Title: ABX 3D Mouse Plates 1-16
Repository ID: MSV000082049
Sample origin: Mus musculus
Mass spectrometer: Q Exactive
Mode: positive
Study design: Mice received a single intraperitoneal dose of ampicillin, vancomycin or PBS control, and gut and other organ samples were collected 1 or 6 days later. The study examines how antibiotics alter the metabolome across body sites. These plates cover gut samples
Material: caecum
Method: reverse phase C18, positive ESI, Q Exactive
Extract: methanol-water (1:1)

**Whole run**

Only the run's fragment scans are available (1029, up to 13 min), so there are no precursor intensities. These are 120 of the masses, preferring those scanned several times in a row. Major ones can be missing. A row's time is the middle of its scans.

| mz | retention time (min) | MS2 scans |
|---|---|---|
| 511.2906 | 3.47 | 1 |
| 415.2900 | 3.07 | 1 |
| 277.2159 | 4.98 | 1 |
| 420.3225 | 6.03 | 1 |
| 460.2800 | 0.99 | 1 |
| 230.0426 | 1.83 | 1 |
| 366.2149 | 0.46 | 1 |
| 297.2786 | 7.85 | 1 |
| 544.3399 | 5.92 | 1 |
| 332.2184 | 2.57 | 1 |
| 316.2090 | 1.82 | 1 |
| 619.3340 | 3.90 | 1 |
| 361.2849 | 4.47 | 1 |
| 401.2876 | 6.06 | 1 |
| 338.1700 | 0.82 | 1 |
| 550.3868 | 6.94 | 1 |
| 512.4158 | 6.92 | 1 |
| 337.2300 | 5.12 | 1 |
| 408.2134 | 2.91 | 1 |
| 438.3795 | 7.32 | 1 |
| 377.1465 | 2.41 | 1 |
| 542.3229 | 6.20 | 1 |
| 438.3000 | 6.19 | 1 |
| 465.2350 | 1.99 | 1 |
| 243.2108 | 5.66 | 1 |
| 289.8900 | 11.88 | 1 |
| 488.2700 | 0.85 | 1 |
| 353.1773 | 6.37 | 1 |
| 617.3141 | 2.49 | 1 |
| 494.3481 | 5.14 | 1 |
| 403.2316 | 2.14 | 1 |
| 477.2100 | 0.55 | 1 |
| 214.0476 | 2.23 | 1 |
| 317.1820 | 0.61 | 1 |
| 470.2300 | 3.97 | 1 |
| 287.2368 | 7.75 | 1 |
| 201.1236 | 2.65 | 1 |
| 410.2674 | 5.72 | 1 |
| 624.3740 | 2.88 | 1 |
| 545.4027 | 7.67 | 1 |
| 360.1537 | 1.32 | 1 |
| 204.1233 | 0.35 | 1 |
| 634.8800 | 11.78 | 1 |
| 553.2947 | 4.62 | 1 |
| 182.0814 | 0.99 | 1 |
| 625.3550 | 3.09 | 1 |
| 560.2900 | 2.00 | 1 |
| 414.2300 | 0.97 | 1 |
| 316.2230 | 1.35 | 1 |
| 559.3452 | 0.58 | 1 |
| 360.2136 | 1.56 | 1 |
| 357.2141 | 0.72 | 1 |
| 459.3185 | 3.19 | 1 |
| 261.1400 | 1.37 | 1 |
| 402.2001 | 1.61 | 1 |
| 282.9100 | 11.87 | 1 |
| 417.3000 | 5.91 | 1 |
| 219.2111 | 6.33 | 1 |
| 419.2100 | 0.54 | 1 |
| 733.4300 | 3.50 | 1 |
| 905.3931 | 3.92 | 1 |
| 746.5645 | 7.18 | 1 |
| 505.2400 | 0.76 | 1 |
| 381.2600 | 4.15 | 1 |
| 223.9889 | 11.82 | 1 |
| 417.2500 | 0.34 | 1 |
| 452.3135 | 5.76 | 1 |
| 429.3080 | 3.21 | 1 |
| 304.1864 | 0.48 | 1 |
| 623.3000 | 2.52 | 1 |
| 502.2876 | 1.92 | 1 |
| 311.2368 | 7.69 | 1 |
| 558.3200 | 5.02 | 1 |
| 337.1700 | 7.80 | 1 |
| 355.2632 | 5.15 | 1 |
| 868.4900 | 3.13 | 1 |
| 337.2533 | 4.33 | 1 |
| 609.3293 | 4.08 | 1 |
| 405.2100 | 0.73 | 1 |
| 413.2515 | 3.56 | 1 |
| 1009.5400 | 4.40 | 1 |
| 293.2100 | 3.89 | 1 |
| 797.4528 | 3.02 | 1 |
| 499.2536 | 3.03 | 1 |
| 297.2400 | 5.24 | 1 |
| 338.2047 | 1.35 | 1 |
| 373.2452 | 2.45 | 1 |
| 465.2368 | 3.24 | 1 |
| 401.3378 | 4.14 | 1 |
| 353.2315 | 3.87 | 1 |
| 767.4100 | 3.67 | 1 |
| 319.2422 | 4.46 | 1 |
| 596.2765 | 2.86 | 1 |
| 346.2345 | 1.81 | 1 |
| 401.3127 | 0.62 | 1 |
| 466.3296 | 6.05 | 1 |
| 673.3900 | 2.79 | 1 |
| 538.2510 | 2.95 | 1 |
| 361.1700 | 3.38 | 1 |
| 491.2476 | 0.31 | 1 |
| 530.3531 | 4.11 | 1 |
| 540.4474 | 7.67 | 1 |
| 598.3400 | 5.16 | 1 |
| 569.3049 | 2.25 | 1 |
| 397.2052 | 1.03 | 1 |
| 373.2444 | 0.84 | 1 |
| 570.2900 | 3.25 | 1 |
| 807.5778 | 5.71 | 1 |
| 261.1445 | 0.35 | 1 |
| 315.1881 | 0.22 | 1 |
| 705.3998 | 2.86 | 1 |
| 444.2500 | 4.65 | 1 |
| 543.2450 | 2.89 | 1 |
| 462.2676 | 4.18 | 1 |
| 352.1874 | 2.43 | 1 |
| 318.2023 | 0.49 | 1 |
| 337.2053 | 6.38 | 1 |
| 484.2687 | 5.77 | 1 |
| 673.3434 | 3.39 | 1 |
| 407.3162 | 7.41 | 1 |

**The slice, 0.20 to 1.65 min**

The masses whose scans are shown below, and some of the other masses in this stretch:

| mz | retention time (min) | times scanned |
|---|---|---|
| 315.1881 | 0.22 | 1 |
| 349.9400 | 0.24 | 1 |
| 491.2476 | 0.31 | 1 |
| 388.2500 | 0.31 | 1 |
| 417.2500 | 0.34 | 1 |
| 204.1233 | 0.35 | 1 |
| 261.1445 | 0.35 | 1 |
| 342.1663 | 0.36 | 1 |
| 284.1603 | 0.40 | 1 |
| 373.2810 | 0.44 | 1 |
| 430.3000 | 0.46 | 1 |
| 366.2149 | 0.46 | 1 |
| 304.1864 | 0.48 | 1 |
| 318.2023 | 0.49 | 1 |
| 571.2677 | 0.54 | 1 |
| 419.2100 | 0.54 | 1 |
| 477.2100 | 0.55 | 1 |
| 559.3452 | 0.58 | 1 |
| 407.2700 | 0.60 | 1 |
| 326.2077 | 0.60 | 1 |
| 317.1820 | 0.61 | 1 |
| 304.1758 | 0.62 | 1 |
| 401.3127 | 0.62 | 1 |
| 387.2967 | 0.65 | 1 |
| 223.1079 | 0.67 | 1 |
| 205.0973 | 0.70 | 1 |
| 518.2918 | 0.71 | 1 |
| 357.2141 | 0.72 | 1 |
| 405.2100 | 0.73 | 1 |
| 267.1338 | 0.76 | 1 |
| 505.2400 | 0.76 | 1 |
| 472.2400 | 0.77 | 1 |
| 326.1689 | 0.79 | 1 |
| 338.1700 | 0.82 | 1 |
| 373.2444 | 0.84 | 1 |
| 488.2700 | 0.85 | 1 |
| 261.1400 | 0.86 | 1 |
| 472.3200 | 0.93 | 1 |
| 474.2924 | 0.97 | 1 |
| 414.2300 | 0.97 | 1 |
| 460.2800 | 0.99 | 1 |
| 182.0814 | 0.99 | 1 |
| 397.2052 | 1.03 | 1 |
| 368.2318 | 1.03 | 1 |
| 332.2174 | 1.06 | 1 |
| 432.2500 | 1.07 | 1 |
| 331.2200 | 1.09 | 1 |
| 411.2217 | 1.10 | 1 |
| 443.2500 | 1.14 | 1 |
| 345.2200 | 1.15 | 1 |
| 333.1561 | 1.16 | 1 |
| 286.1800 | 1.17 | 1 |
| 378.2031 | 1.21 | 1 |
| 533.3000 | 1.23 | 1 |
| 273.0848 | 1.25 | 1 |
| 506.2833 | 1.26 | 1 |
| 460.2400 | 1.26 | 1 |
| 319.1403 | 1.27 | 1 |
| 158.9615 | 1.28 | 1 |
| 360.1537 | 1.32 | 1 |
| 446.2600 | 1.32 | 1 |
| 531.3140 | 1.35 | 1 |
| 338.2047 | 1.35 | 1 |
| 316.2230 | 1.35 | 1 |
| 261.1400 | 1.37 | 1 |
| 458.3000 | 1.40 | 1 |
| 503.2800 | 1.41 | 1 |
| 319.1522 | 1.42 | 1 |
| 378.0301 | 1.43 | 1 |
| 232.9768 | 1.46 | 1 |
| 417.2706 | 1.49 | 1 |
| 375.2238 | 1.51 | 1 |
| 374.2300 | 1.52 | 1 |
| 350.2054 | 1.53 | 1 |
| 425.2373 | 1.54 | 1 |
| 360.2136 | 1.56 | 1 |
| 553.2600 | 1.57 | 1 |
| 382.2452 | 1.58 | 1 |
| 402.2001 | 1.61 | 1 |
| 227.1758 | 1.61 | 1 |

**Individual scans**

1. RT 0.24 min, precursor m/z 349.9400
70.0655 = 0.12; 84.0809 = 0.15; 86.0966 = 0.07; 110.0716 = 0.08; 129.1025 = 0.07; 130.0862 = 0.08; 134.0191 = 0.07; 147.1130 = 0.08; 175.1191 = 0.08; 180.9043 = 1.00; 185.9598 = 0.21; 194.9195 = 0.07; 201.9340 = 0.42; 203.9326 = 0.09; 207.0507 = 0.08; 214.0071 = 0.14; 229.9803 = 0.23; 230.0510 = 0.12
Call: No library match. Formula: undetermined. Small ions: 147.1130 C6H15N2O2+, 130.0862 C6H12NO2+, 110.0716 C5H8N3+, 86.0966 C5H12N+, 84.0809 C5H10N+, 70.0655 C4H8N+. Possible markers: 84.0809 (lysine or pipecolate immonium).

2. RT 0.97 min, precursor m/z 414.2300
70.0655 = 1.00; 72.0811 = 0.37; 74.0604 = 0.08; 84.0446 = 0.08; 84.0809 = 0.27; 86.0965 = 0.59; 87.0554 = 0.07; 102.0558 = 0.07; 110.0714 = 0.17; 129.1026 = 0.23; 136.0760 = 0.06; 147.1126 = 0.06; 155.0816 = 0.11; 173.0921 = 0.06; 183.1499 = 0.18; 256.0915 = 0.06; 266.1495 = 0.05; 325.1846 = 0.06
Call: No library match. Formula: undetermined. Small ions: 173.0921 C7H13N2O3+, 155.0816 C7H11N2O2+, 147.1126 C6H15N2O2+, 136.0760 C8H10NO+, 110.0714 C5H8N3+, 87.0554 C3H7N2O+, 86.0965 C5H12N+, 84.0809 C5H10N+, 84.0446 C4H6NO+, 74.0604 C3H8NO+, 72.0811 C4H10N+, 70.0655 C4H8N+. Possible markers: 110.0714 (histidine immonium), 86.0965 (leucine or isoleucine immonium), 84.0809 (lysine or pipecolate immonium).

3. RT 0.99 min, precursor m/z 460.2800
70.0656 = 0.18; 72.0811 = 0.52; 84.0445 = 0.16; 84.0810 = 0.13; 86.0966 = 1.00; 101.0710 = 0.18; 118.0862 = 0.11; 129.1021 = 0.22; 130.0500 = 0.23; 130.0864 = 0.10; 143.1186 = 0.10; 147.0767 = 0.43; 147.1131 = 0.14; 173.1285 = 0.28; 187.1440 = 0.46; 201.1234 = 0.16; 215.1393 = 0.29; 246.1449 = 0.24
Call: Tentative composition C21H44NNaO6P+. This spectrum alone may not be enough to confirm it.

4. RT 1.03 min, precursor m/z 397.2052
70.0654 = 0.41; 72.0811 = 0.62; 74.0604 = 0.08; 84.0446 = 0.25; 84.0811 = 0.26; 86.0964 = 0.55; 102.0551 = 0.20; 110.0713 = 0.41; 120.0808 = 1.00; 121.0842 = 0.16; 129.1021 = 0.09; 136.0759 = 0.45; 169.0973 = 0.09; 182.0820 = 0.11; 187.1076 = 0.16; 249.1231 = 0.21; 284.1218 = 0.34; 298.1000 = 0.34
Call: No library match. Formula: undetermined. Small ions: 169.0973 C8H13N2O2+, 136.0759 C8H10NO+, 120.0808 C8H10N+, 110.0713 C5H8N3+, 102.0551 C4H8NO2+, 86.0964 C5H12N+, 84.0811 C5H10N+, 84.0446 C4H6NO+, 74.0604 C3H8NO+, 72.0811 C4H10N+, 70.0654 C4H8N+. Possible markers: 136.0759 (tyrosine immonium), 120.0808 (phenylalanine immonium), 110.0713 (histidine immonium).

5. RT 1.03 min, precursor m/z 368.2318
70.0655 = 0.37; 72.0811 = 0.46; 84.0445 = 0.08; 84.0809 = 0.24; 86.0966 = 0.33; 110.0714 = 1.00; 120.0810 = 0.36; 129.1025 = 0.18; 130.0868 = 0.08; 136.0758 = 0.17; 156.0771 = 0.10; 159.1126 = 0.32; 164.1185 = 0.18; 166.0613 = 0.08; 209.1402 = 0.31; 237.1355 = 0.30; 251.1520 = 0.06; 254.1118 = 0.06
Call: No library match. Formula: undetermined. Small ions: 164.1185 C9H14N3+, 156.0771 C6H10N3O2+, 136.0758 C8H10NO+, 130.0868 C6H12NO2+, 120.0810 C8H10N+, 110.0714 C5H8N3+, 86.0966 C5H12N+, 84.0809 C5H10N+, 84.0445 C4H6NO+, 72.0811 C4H10N+, 70.0655 C4H8N+. Possible markers: 136.0758 (tyrosine immonium), 120.0810 (phenylalanine immonium), 110.0714 (histidine immonium).

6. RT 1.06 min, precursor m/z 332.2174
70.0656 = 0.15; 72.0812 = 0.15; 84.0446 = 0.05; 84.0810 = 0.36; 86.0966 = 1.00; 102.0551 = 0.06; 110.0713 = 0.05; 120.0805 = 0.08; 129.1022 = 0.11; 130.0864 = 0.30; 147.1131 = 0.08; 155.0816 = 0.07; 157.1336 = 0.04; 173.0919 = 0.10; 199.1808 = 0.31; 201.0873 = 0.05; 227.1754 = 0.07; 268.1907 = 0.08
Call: Ion C15H30N3O5+, likely [M+H]+ of C15H29N3O5; structure open.
Structure candidates for C15H29N3O5 [M+H]+, most likely first: Leu-Leu-Ser, CC(C)CC(N)C(=O)NC(CC(C)C)C(=O)NC(CO)C(=O)O, p=0.15; Ile-Leu-Ser, CCC(C)C(N)C(=O)NC(CC(C)C)C(=O)NC(CO)C(=O)O, p=0.07; Leu-Ile-Ser, CCC(C)C(NC(=O)C(N)CC(C)C)C(=O)NC(CO)C(=O)O, p=0.06; other, p=0.72
Assigned peaks: 70.0656 C4H8N+; 72.0812 C4H10N+; 84.0446 C4H6NO+; 84.0810 C5H10N+; 86.0966 C5H12N+; 102.0551 C4H8NO2+; 110.0713 C5H8N3+; 120.0805 C8H10N+; 130.0864 C6H12NO2+; 147.1131 C6H15N2O2+; 155.0816 C7H11N2O2+; 157.1336 C8H17N2O+; 173.0919 C7H13N2O3+; 199.1808 C11H23N2O+; 201.0873 C8H13N2O4+; 227.1754 C12H23N2O2+

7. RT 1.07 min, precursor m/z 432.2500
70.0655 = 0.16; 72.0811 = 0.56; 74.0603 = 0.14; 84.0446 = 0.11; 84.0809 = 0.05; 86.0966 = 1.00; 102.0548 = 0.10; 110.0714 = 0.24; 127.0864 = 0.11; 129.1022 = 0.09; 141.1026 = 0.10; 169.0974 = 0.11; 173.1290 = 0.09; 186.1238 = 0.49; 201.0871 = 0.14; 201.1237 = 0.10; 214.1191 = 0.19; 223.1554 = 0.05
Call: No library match. Formula candidates: C23H34N3O5+, score 0.44. Small ions: 173.1290 C8H17N2O2+, 169.0974 C8H13N2O2+, 141.1026 C7H13N2O+, 127.0864 C6H11N2O+, 110.0714 C5H8N3+, 102.0548 C4H8NO2+, 86.0966 C5H12N+, 84.0809 C5H10N+, 84.0446 C4H6NO+, 74.0603 C3H8NO+, 72.0811 C4H10N+, 70.0655 C4H8N+. Possible markers: 110.0714 (histidine immonium), 86.0966 (leucine or isoleucine immonium), 70.0655 (proline immonium).

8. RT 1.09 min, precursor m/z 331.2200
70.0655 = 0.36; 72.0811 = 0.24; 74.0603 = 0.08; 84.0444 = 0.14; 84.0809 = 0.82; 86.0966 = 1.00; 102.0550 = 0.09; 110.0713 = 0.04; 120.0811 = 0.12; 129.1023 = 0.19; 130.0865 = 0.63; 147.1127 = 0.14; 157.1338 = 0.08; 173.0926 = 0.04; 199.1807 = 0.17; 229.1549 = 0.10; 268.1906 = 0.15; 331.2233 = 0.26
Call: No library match. Formula: undetermined. Small ions: 147.1127 C6H15N2O2+, 130.0865 C6H12NO2+, 120.0811 C8H10N+, 102.0550 C4H8NO2+, 86.0966 C5H12N+, 84.0809 C5H10N+, 84.0444 C4H6NO+, 74.0603 C3H8NO+, 72.0811 C4H10N+, 70.0655 C4H8N+. Possible markers: 86.0966 (leucine or isoleucine immonium), 84.0809 (lysine or pipecolate immonium), 70.0655 (proline immonium).

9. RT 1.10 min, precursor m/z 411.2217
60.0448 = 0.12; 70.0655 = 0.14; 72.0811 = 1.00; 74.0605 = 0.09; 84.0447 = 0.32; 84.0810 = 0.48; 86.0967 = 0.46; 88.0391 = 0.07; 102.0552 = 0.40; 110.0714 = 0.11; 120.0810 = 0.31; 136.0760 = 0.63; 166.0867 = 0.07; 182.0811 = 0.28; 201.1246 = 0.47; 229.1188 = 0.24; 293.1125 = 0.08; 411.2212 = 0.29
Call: Ion C17H32N4NaO6+, likely [M+Na]+ of C17H32N4O6; structure open. A better scan would help confirm this.
Assigned peaks: 60.0448 C2H6NO+; 70.0655 C4H8N+; 72.0811 C4H10N+; 74.0605 C3H8NO+; 84.0447 C4H6NO+; 84.0810 C5H10N+; 86.0967 C5H12N+; 88.0391 C3H6NO2+; 102.0552 C4H8NO2+; 110.0714 C5H8N3+; 120.0810 C8H10N+; 136.0760 C8H10NO+; 166.0867 C9H12NO2+; 182.0811 C9H12NO3+; 229.1188 C10H17N2O4+; 411.2212 precursor

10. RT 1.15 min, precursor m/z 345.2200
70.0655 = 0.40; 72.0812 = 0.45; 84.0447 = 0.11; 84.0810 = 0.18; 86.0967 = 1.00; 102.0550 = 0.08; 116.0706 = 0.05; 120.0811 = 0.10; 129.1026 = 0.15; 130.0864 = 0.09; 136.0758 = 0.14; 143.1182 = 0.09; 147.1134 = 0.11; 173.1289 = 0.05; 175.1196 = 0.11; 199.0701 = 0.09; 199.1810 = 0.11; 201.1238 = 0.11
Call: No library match. Formula candidates: C17H33N2O3S+, score 0.10. Small ions: 173.1289 C8H17N2O2+, 147.1134 C6H15N2O2+, 143.1182 C7H15N2O+, 136.0758 C8H10NO+, 130.0864 C6H12NO2+, 120.0811 C8H10N+, 116.0706 C5H10NO2+, 102.0550 C4H8NO2+, 86.0967 C5H12N+, 84.0810 C5H10N+, 84.0447 C4H6NO+, 72.0812 C4H10N+, 70.0655 C4H8N+. Possible markers: 86.0967 (leucine or isoleucine immonium), 84.0810 (lysine or pipecolate immonium), 70.0655 (proline immonium).

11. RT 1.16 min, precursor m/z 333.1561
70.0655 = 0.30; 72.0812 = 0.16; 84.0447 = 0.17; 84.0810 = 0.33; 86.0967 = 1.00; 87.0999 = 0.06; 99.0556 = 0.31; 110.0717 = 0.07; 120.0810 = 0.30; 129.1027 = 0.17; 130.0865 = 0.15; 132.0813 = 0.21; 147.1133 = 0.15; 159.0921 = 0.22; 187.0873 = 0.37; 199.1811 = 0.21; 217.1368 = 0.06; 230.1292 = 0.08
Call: Likely CC(N)C(=O)NC(Cc1c[nH]c2ccccc12)C(=O)NCC(=O)O or a close isomer (C16H20N4O4, [M+H]+).
Assigned peaks: 70.0655 C4H8N+; 72.0812 C4H10N+; 84.0447 C4H6NO+; 84.0810 C5H10N+; 86.0967 C5H12N+; 99.0556 C4H7N2O+; 110.0717 C5H8N3+; 120.0810 C8H10N+; 130.0865 C6H12NO2+; 132.0813 C9H10N+; 147.1133 C6H15N2O2+; 159.0921 C10H11N2+; 187.0873 C11H11N2O+; 230.1292 C13H16N3O+

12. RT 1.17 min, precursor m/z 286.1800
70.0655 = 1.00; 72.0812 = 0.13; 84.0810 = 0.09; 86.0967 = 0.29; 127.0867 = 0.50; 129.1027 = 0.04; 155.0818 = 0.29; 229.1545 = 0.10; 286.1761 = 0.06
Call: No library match. Formula: undetermined. Small ions: 86.0967 C5H12N+, 84.0810 C5H10N+, 72.0812 C4H10N+, 70.0655 C4H8N+. Possible markers: 86.0967 (leucine or isoleucine immonium), 70.0655 (proline immonium).

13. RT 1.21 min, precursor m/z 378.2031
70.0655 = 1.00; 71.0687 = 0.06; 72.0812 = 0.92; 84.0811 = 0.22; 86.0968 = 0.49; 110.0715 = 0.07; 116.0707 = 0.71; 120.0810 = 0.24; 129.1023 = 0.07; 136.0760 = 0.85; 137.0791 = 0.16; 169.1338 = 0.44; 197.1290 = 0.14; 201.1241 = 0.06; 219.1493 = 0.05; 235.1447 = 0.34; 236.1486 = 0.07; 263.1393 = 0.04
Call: Tentatively Val-Tyr-Pro, CC(C)C(N)C(=O)NC(Cc1ccc(O)cc1)C(=O)N1CCCC1C(=O)O or a related isomer (C19H27N3O5, [M+H]+). Likely class: Carboxylic acids and derivatives.
Structure candidates for C19H27N3O5 [M+H]+, most likely first: Val-Tyr-Pro, CC(C)C(N)C(=O)NC(Cc1ccc(O)cc1)C(=O)N1CCCC1C(=O)O, p=0.25; Tyr-Val-Pro, CC(C)C(NC(=O)C(N)Cc1ccc(O)cc1)C(=O)N1CCCC1C(=O)O, p=0.21; other, p=0.54
Assigned peaks: 70.0655 C4H8N+; 72.0812 C4H10N+; 84.0811 C5H10N+; 86.0968 C5H12N+; 110.0715 C5H8N3+; 116.0707 C5H10NO2+; 120.0810 C8H10N+; 136.0760 C8H10NO+; 169.1338 C9H17N2O+; 197.1290 C10H17N2O2+; 201.1241 C9H17N2O3+; 219.1493 C13H19N2O+; 235.1447 C13H19N2O2+; 263.1393 C14H19N2O3+

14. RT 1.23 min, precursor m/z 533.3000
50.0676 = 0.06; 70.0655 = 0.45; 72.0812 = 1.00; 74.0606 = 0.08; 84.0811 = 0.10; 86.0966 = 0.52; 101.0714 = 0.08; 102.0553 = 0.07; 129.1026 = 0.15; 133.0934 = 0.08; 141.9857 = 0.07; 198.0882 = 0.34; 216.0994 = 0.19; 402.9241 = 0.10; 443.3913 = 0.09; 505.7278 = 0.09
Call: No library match. Formula: undetermined. Small ions: 102.0553 C4H8NO2+, 101.0714 C4H9N2O+, 86.0966 C5H12N+, 84.0811 C5H10N+, 74.0606 C3H8NO+, 72.0812 C4H10N+, 70.0655 C4H8N+. Possible markers: 86.0966 (leucine or isoleucine immonium), 70.0655 (proline immonium).

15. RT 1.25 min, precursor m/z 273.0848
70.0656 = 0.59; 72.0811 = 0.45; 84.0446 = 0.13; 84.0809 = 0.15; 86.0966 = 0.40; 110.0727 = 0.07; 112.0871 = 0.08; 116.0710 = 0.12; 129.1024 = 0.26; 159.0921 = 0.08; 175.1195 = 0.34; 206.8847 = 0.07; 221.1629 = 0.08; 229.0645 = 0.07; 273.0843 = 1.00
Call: Tentative composition C12H14N2NaO4+. This ion alone may not settle the call.
Assigned peaks: 70.0656 C4H8N+; 72.0811 C4H10N+; 84.0446 C4H6NO+; 84.0809 C5H10N+; 116.0710 C5H10NO2+; 159.0921 C10H11N2+; 273.0843 precursor

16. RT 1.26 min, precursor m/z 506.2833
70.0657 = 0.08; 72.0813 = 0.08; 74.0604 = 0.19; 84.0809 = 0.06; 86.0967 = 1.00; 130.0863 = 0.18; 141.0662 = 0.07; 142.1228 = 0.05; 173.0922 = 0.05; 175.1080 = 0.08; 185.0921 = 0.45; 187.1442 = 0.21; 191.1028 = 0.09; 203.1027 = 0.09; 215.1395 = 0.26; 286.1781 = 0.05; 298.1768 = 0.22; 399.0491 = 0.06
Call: Tentative composition C21H40N5O9+.
Structure candidates for C21H39N5O9 [M+H]+, most likely first: CC(C)CC(NC(=O)C(NC(=O)C(N)C(C)O)C(C)O)C(=O)NC(C(=O)NC(C)C(=O)O)C(C)O (in silico), p=0.11; other, p=0.89
Assigned peaks: 70.0657 C4H8N+; 72.0813 C4H10N+; 74.0604 C3H8NO+; 84.0809 C5H10N+; 86.0967 C5H12N+; 130.0863 C6H12NO2+; 141.0662 C6H9N2O2+; 142.1228 C8H16NO+; 173.0922 C7H13N2O3+; 175.1080 C7H15N2O3+; 185.0921 C8H13N2O3+; 187.1442 C9H19N2O2+; 191.1028 C7H15N2O4+; 203.1027 C8H15N2O4+; 215.1395 C10H19N2O3+; 298.1768 C14H24N3O4+

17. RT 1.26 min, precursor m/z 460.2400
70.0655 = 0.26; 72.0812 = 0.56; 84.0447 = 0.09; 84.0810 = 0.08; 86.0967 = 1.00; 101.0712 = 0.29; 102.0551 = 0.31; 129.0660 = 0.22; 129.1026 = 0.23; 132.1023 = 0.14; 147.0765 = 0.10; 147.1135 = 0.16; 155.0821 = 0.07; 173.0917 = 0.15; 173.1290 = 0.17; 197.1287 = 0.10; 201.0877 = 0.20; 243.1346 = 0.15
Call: Ion C19H34N5O8+, likely [M+H]+ of C19H33N5O8; structure open.
Assigned peaks: 70.0655 C4H8N+; 72.0812 C4H10N+; 84.0447 C4H6NO+; 84.0810 C5H10N+; 86.0967 C5H12N+; 101.0712 C4H9N2O+; 102.0551 C4H8NO2+; 129.0660 C5H9N2O2+; 132.1023 C6H14NO2+; 147.0765 C5H11N2O3+; 147.1135 C6H15N2O2+; 155.0821 C7H11N2O2+; 173.0917 C7H13N2O3+; 173.1290 C8H17N2O2+; 197.1287 C10H17N2O2+; 201.0877 C8H13N2O4+; 243.1346 C11H19N2O4+

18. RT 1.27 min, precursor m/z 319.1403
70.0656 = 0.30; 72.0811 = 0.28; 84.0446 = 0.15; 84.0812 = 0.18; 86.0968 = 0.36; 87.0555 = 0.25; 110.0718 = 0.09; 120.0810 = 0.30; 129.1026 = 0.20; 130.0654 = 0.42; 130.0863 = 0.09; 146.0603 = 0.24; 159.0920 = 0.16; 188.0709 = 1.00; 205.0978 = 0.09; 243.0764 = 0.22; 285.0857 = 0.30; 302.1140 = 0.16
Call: Likely Asn-Trp, NC(=O)CC(N)C(=O)NC(Cc1c[nH]c2ccccc12)C(=O)O or a close isomer (C15H18N4O4, [M+H]+). Likely class: Carboxylic acids and derivatives.
Assigned peaks: 70.0656 C4H8N+; 72.0811 C4H10N+; 84.0446 C4H6NO+; 84.0812 C5H10N+; 86.0968 C5H12N+; 87.0555 C3H7N2O+; 110.0718 C5H8N3+; 120.0810 C8H10N+; 130.0654 C9H8N+; 130.0863 C6H12NO2+; 146.0603 C9H8NO+; 159.0920 C10H11N2+; 188.0709 C11H10NO2+; 205.0978 C11H13N2O2+; 243.0764 C13H11N2O3+ (loss of C2H8N2O); 302.1140 C15H16N3O4+ (loss of NH3)

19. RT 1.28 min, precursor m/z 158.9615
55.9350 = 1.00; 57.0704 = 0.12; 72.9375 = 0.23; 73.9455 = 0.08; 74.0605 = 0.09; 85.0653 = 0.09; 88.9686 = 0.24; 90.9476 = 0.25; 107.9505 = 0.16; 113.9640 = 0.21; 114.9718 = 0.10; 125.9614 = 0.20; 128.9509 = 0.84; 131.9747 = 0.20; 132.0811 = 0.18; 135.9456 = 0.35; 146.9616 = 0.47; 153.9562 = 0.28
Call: Likely salt cluster ion.

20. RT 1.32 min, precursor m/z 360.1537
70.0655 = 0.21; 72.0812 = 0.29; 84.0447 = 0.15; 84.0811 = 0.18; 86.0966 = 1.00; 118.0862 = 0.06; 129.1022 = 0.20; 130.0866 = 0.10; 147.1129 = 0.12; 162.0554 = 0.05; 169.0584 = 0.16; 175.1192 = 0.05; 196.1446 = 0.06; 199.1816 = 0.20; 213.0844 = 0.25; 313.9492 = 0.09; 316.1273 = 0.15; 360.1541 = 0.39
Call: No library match. Formula candidates: C16H21F3N3O3+, score 0.83. The first would be C16H20F3N3O3 as [M+H]+. If C16H21F3N3O3+: assigned ions: 316.1273 C14H17F3N3O2+, 196.1446 C10H18N3O+, 147.1129 C6H15N2O2+, 130.0866 C6H12NO2+, 118.0862 C5H12NO2+, 86.0966 C5H12N+, 84.0811 C5H10N+, 84.0447 C4H6NO+, 72.0812 C4H10N+, 70.0655 C4H8N+.

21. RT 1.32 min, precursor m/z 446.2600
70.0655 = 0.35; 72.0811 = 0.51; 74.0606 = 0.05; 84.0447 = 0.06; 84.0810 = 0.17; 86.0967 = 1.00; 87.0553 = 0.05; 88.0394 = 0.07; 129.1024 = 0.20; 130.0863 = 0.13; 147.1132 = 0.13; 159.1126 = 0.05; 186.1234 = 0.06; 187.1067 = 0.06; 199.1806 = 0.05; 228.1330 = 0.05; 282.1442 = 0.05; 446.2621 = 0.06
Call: Ion C19H36N5O7+, likely [M+H]+ of C19H35N5O7; structure open. A better scan would help confirm this.
Structure candidates for C19H35N5O7 [M+H]+, most likely first: CC(C)CC(NC(=O)C(CO)NC(=O)C(CCC(N)=O)NC(=O)C(N)C(C)C)C(=O)O (in silico), p=0.08; CCC(C)C(NC(=O)C(CO)NC(=O)C(CCC(N)=O)NC(=O)C(N)C(C)C)C(=O)O (in silico), p=0.04; other, p=0.88
Assigned peaks: 70.0655 C4H8N+; 72.0811 C4H10N+; 74.0606 C3H8NO+; 84.0447 C4H6NO+; 84.0810 C5H10N+; 86.0967 C5H12N+; 87.0553 C3H7N2O+; 88.0394 C3H6NO2+; 130.0863 C6H12NO2+; 147.1132 C6H15N2O2+; 159.1126 C7H15N2O2+; 186.1234 C8H16N3O2+; 199.1806 C11H23N2O+; 446.2621 precursor

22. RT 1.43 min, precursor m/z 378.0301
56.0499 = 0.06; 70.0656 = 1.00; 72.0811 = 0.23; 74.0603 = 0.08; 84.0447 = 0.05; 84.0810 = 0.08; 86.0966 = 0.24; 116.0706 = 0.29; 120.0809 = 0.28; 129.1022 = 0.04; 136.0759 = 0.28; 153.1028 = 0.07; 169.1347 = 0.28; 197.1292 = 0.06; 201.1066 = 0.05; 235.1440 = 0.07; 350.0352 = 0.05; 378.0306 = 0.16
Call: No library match. Formula: undetermined. Small ions: 153.1028 C8H13N2O+, 136.0759 C8H10NO+, 120.0809 C8H10N+, 116.0706 C5H10NO2+, 86.0966 C5H12N+, 84.0810 C5H10N+, 84.0447 C4H6NO+, 74.0603 C3H8NO+, 72.0811 C4H10N+, 70.0656 C4H8N+, 56.0499 C3H6N+. Possible markers: 136.0759 (tyrosine immonium), 120.0809 (phenylalanine immonium), 86.0966 (leucine or isoleucine immonium).

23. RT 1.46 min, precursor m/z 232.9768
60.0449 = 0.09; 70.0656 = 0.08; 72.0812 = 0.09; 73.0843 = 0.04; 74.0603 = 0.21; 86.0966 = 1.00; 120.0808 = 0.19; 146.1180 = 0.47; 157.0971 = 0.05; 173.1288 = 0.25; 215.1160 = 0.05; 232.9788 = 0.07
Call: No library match. Formula: undetermined.

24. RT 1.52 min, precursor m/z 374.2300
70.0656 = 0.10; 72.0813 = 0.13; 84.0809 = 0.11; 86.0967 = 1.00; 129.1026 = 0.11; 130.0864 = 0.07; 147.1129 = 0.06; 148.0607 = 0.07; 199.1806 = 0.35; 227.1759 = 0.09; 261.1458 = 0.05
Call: Tentatively Ile-Ile-Glu, CCC(C)C(N)C(=O)NC(C(=O)NC(CCC(=O)O)C(=O)O)C(C)CC or a related isomer (C17H31N3O6, [M+H]+).
Structure candidates for C17H31N3O6 [M+H]+, most likely first: Ile-Ile-Glu, CCC(C)C(N)C(=O)NC(C(=O)NC(CCC(=O)O)C(=O)O)C(C)CC, p=0.16; Leu-Leu-Glu, CC(C)CC(N)C(=O)NC(CC(C)C)C(=O)NC(CCC(=O)O)C(=O)O, p=0.10; Ile-Leu-Glu, CCC(C)C(N)C(=O)NC(CC(C)C)C(=O)NC(CCC(=O)O)C(=O)O, p=0.07; Leu-Ile-Glu, CCC(C)C(NC(=O)C(N)CC(C)C)C(=O)NC(CCC(=O)O)C(=O)O, p=0.05; other, p=0.62
Assigned peaks: 70.0656 C4H8N+; 72.0813 C4H10N+; 84.0809 C5H10N+; 86.0967 C5H12N+; 130.0864 C6H12NO2+; 147.1129 C6H15N2O2+; 148.0607 C5H10NO4+; 199.1806 C11H23N2O+; 227.1759 C12H23N2O2+; 261.1458 C11H21N2O5+

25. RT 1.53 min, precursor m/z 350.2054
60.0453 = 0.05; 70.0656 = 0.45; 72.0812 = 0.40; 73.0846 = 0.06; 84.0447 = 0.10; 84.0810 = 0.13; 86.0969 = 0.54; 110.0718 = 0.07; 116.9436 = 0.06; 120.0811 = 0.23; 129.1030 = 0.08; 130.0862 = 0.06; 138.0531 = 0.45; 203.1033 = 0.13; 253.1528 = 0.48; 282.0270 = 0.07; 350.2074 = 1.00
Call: Ion C16H29N3NaO4+, likely [M+Na]+ of C16H29N3O4; structure open.
Assigned peaks: 60.0453 C2H6NO+; 70.0656 C4H8N+; 72.0812 C4H10N+; 84.0447 C4H6NO+; 84.0810 C5H10N+; 86.0969 C5H12N+; 110.0718 C5H8N3+; 120.0811 C8H10N+; 130.0862 C6H12NO2+; 138.0531 C5H9NNaO2+; 203.1033 C8H15N2O4+; 253.1528 C11H22N2NaO3+ (loss of C5H7NO); 350.2074 precursor

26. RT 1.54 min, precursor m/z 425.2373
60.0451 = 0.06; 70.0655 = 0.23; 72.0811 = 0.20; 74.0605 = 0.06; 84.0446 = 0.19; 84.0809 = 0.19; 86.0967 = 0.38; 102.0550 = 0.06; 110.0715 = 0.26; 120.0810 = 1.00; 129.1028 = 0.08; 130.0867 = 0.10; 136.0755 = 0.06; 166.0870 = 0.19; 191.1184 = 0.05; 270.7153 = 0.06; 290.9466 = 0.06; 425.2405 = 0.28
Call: Ion C18H34N4NaO6+, likely [M+Na]+ of C18H34N4O6; structure open. This ion alone may not settle the call.
Assigned peaks: 60.0451 C2H6NO+; 70.0655 C4H8N+; 72.0811 C4H10N+; 74.0605 C3H8NO+; 84.0446 C4H6NO+; 84.0809 C5H10N+; 86.0967 C5H12N+; 102.0550 C4H8NO2+; 110.0715 C5H8N3+; 120.0810 C8H10N+; 130.0867 C6H12NO2+; 136.0755 C8H10NO+; 166.0870 C9H12NO2+; 191.1184 C11H15N2O+; 425.2405 precursor

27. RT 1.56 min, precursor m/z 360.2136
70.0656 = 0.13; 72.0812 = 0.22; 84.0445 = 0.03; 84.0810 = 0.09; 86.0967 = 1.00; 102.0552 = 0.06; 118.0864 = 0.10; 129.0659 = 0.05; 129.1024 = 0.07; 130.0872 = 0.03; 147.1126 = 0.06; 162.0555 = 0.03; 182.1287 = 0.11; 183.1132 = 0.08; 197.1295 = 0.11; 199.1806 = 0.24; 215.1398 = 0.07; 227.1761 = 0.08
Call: Ion C16H30N3O6+, likely [M+H]+ of C16H29N3O6; structure open.
Structure candidates for C16H29N3O6 [M+H]+, most likely first: Ile-Ile-Asp, CCC(C)C(N)C(=O)NC(C(=O)NC(CC(=O)O)C(=O)O)C(C)CC, p=0.11; Ile-Leu-Asp, CCC(C)C(N)C(=O)NC(CC(C)C)C(=O)NC(CC(=O)O)C(=O)O, p=0.09; Leu-Ile-Asp, CCC(C)C(NC(=O)C(N)CC(C)C)C(=O)NC(CC(=O)O)C(=O)O, p=0.08; Leu-Leu-Asp, CC(C)CC(N)C(=O)NC(CC(C)C)C(=O)NC(CC(=O)O)C(=O)O, p=0.06; other, p=0.66
Assigned peaks: 70.0656 C4H8N+; 72.0812 C4H10N+; 84.0810 C5H10N+; 86.0967 C5H12N+; 102.0552 C4H8NO2+; 118.0864 C5H12NO2+; 129.0659 C5H9N2O2+; 147.1126 C6H15N2O2+; 182.1287 C9H16N3O+; 183.1132 C9H15N2O2+; 197.1295 C10H17N2O2+; 199.1806 C11H23N2O+; 215.1398 C10H19N2O3+; 227.1761 C12H23N2O2+

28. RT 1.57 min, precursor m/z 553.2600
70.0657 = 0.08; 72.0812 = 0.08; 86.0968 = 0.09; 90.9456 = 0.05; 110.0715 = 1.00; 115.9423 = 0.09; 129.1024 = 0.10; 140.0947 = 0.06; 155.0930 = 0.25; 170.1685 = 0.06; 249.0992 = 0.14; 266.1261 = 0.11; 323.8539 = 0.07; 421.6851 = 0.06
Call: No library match. Formula: undetermined. Small ions: 155.0930 C6H11N4O+, 110.0715 C5H8N3+, 86.0968 C5H12N+, 72.0812 C4H10N+, 70.0657 C4H8N+. Possible markers: 110.0715 (histidine immonium).

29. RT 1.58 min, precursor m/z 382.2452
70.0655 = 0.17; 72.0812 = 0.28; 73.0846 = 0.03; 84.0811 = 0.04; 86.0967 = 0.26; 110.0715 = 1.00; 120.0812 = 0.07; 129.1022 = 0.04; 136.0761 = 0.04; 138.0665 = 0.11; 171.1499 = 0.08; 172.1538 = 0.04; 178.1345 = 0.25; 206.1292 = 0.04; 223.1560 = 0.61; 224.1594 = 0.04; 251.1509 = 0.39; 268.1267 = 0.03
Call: Ion C18H32N5O4+, likely [M+H]+ of C18H31N5O4; structure open. Likely class: Polypeptides.
Structure candidates for C18H31N5O4 [M+H]+, most likely first: CC(C)CC(NC(=O)C(CC(C)C)NC(=O)C(N)Cc1cnc[nH]1)C(=O)O, p=0.16; CCC(C)C(NC(=O)C(CC(C)C)NC(=O)C(N)Cc1cnc[nH]1)C(=O)O, p=0.08; CCC(C)C(NC(=O)C(NC(=O)C(N)Cc1cnc[nH]1)C(C)CC)C(=O)O, p=0.08; CCC(C)C(NC(=O)C(N)Cc1cnc[nH]1)C(=O)NC(CC(C)C)C(=O)O, p=0.06; other, p=0.62
Assigned peaks: 70.0655 C4H8N+; 72.0812 C4H10N+; 86.0967 C5H12N+; 110.0715 C5H8N3+; 120.0812 C8H10N+; 136.0761 C8H10NO+; 138.0665 C6H8N3O+; 171.1499 C9H19N2O+; 178.1345 C10H16N3+; 206.1292 C11H16N3O+; 223.1560 C11H19N4O+; 251.1509 C12H19N4O2+

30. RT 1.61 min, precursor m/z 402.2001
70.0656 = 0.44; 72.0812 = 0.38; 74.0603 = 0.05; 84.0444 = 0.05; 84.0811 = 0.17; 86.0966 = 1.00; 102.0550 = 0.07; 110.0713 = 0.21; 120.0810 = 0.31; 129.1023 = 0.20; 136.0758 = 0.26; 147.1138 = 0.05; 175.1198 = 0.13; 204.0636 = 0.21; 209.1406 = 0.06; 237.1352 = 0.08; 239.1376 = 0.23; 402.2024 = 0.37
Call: Ion C19H29N3NaO5+, likely [M+Na]+ of C19H29N3O5; structure open. This ion alone may not settle the call.
Assigned peaks: 70.0656 C4H8N+; 72.0812 C4H10N+; 74.0603 C3H8NO+; 84.0444 C4H6NO+; 84.0811 C5H10N+; 86.0966 C5H12N+; 102.0550 C4H8NO2+; 110.0713 C5H8N3+; 120.0810 C8H10N+; 136.0758 C8H10NO+; 204.0636 C9H11NNaO3+; 239.1376 C10H20N2NaO3+; 402.2024 precursor

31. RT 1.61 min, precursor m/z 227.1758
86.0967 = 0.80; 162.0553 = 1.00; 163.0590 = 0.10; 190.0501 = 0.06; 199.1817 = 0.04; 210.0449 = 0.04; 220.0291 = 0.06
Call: Tentative composition C12H23N2O2+. Much of the strong signal is not assigned to this ion.

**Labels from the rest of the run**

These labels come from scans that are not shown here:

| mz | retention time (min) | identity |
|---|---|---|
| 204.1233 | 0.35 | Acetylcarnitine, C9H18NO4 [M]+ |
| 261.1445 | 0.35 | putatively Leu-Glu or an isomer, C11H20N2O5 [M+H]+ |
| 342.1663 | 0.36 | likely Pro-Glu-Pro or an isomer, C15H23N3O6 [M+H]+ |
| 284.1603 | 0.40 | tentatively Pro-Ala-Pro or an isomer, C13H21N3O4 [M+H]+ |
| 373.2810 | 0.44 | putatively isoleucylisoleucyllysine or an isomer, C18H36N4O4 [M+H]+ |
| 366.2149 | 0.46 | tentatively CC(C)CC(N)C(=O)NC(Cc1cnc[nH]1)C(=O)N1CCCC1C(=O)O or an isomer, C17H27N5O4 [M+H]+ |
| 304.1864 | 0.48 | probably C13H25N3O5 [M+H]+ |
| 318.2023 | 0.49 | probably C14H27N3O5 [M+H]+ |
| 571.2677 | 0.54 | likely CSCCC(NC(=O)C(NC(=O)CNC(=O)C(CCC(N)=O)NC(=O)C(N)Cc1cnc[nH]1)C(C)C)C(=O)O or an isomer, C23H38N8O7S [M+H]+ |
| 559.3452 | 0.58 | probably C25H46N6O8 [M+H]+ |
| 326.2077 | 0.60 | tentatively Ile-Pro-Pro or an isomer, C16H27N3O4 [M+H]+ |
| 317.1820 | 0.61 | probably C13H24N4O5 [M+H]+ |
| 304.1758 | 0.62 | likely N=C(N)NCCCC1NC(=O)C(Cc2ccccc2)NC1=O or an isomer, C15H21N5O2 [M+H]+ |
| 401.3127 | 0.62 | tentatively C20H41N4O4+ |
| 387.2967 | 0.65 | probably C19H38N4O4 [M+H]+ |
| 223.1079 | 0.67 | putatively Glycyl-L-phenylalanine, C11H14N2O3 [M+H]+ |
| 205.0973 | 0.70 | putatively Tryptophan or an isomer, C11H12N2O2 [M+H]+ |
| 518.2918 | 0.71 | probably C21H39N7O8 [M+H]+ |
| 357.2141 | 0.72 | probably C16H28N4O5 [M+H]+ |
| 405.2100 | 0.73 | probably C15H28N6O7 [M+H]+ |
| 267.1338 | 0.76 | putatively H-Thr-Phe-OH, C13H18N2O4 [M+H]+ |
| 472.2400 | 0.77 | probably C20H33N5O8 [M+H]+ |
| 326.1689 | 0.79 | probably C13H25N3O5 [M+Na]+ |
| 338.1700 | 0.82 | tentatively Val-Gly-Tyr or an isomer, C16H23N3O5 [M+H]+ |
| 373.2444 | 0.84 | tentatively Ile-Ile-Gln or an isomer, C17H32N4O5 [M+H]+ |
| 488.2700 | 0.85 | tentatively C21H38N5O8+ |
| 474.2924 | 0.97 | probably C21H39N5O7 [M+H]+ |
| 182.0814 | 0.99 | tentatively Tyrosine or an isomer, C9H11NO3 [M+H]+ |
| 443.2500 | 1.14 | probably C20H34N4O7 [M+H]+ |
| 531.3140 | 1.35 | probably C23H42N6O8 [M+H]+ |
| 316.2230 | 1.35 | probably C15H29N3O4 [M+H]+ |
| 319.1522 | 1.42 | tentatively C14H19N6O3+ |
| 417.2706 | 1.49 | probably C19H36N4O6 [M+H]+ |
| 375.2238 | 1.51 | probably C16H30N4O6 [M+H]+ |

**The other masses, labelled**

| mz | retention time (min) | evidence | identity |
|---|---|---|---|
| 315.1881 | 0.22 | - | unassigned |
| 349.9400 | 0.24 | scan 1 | unassigned |
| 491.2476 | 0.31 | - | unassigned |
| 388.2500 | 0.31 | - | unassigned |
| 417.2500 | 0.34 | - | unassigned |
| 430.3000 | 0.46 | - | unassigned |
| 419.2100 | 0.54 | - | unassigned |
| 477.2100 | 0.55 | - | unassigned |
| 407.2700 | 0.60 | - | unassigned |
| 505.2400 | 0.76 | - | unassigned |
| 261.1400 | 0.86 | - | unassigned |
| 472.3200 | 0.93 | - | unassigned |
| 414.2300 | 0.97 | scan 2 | unassigned |
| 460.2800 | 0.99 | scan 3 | tentatively C21H44NNaO6P+ |
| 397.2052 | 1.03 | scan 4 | unassigned |
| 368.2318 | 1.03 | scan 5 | unassigned |
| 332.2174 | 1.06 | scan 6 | probably C15H29N3O5 [M+H]+ |
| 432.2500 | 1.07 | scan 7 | unassigned |
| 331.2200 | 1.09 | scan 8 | unassigned |
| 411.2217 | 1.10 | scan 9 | probably C17H32N4O6 [M+Na]+ |
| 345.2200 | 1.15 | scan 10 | unassigned |
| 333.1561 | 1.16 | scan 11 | likely CC(N)C(=O)NC(Cc1c[nH]c2ccccc12)C(=O)NCC(=O)O or an isomer, C16H20N4O4 [M+H]+ |
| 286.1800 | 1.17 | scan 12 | unassigned |
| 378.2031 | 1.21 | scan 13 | tentatively Val-Tyr-Pro or an isomer, C19H27N3O5 [M+H]+ |
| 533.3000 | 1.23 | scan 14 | unassigned |
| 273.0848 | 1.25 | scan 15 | tentatively C12H14N2NaO4+ |
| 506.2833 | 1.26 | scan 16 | tentatively C21H40N5O9+ |
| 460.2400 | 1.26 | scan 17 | probably C19H33N5O8 [M+H]+ |
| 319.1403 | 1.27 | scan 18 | likely Asn-Trp or an isomer, C15H18N4O4 [M+H]+ |
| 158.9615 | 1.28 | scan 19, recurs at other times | probably a salt cluster ion (perhaps background, or a peak's tail) |
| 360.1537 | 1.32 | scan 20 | unassigned |
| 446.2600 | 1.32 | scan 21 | probably C19H35N5O7 [M+H]+ |
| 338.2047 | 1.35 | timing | probably [M+Na]+ of the molecule that gives 316.2230 (C15H29N3O4) |
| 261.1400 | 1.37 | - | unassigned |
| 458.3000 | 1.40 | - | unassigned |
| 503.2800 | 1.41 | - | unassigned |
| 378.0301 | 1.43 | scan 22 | unassigned |
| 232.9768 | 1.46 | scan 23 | unassigned |
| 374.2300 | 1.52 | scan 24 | tentatively Ile-Ile-Glu or an isomer, C17H31N3O6 [M+H]+ |
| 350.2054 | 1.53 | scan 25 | probably C16H29N3O4 [M+Na]+ |
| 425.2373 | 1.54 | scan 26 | probably C18H34N4O6 [M+Na]+ |
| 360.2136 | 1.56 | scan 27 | probably C16H29N3O6 [M+H]+ |
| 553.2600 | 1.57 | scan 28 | unassigned |
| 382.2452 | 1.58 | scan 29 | probably C18H31N5O4 [M+H]+ |
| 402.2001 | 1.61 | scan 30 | probably C19H29N3O5 [M+Na]+ |
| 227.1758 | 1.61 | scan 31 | tentatively C12H23N2O2+ (the spectrum may be mixed) |

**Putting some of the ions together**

- At 1.35 min, 2 masses probably come from one molecule, C15H29N3O4: 316.2230 [M+H]+ and 338.2047 [M+Na]+.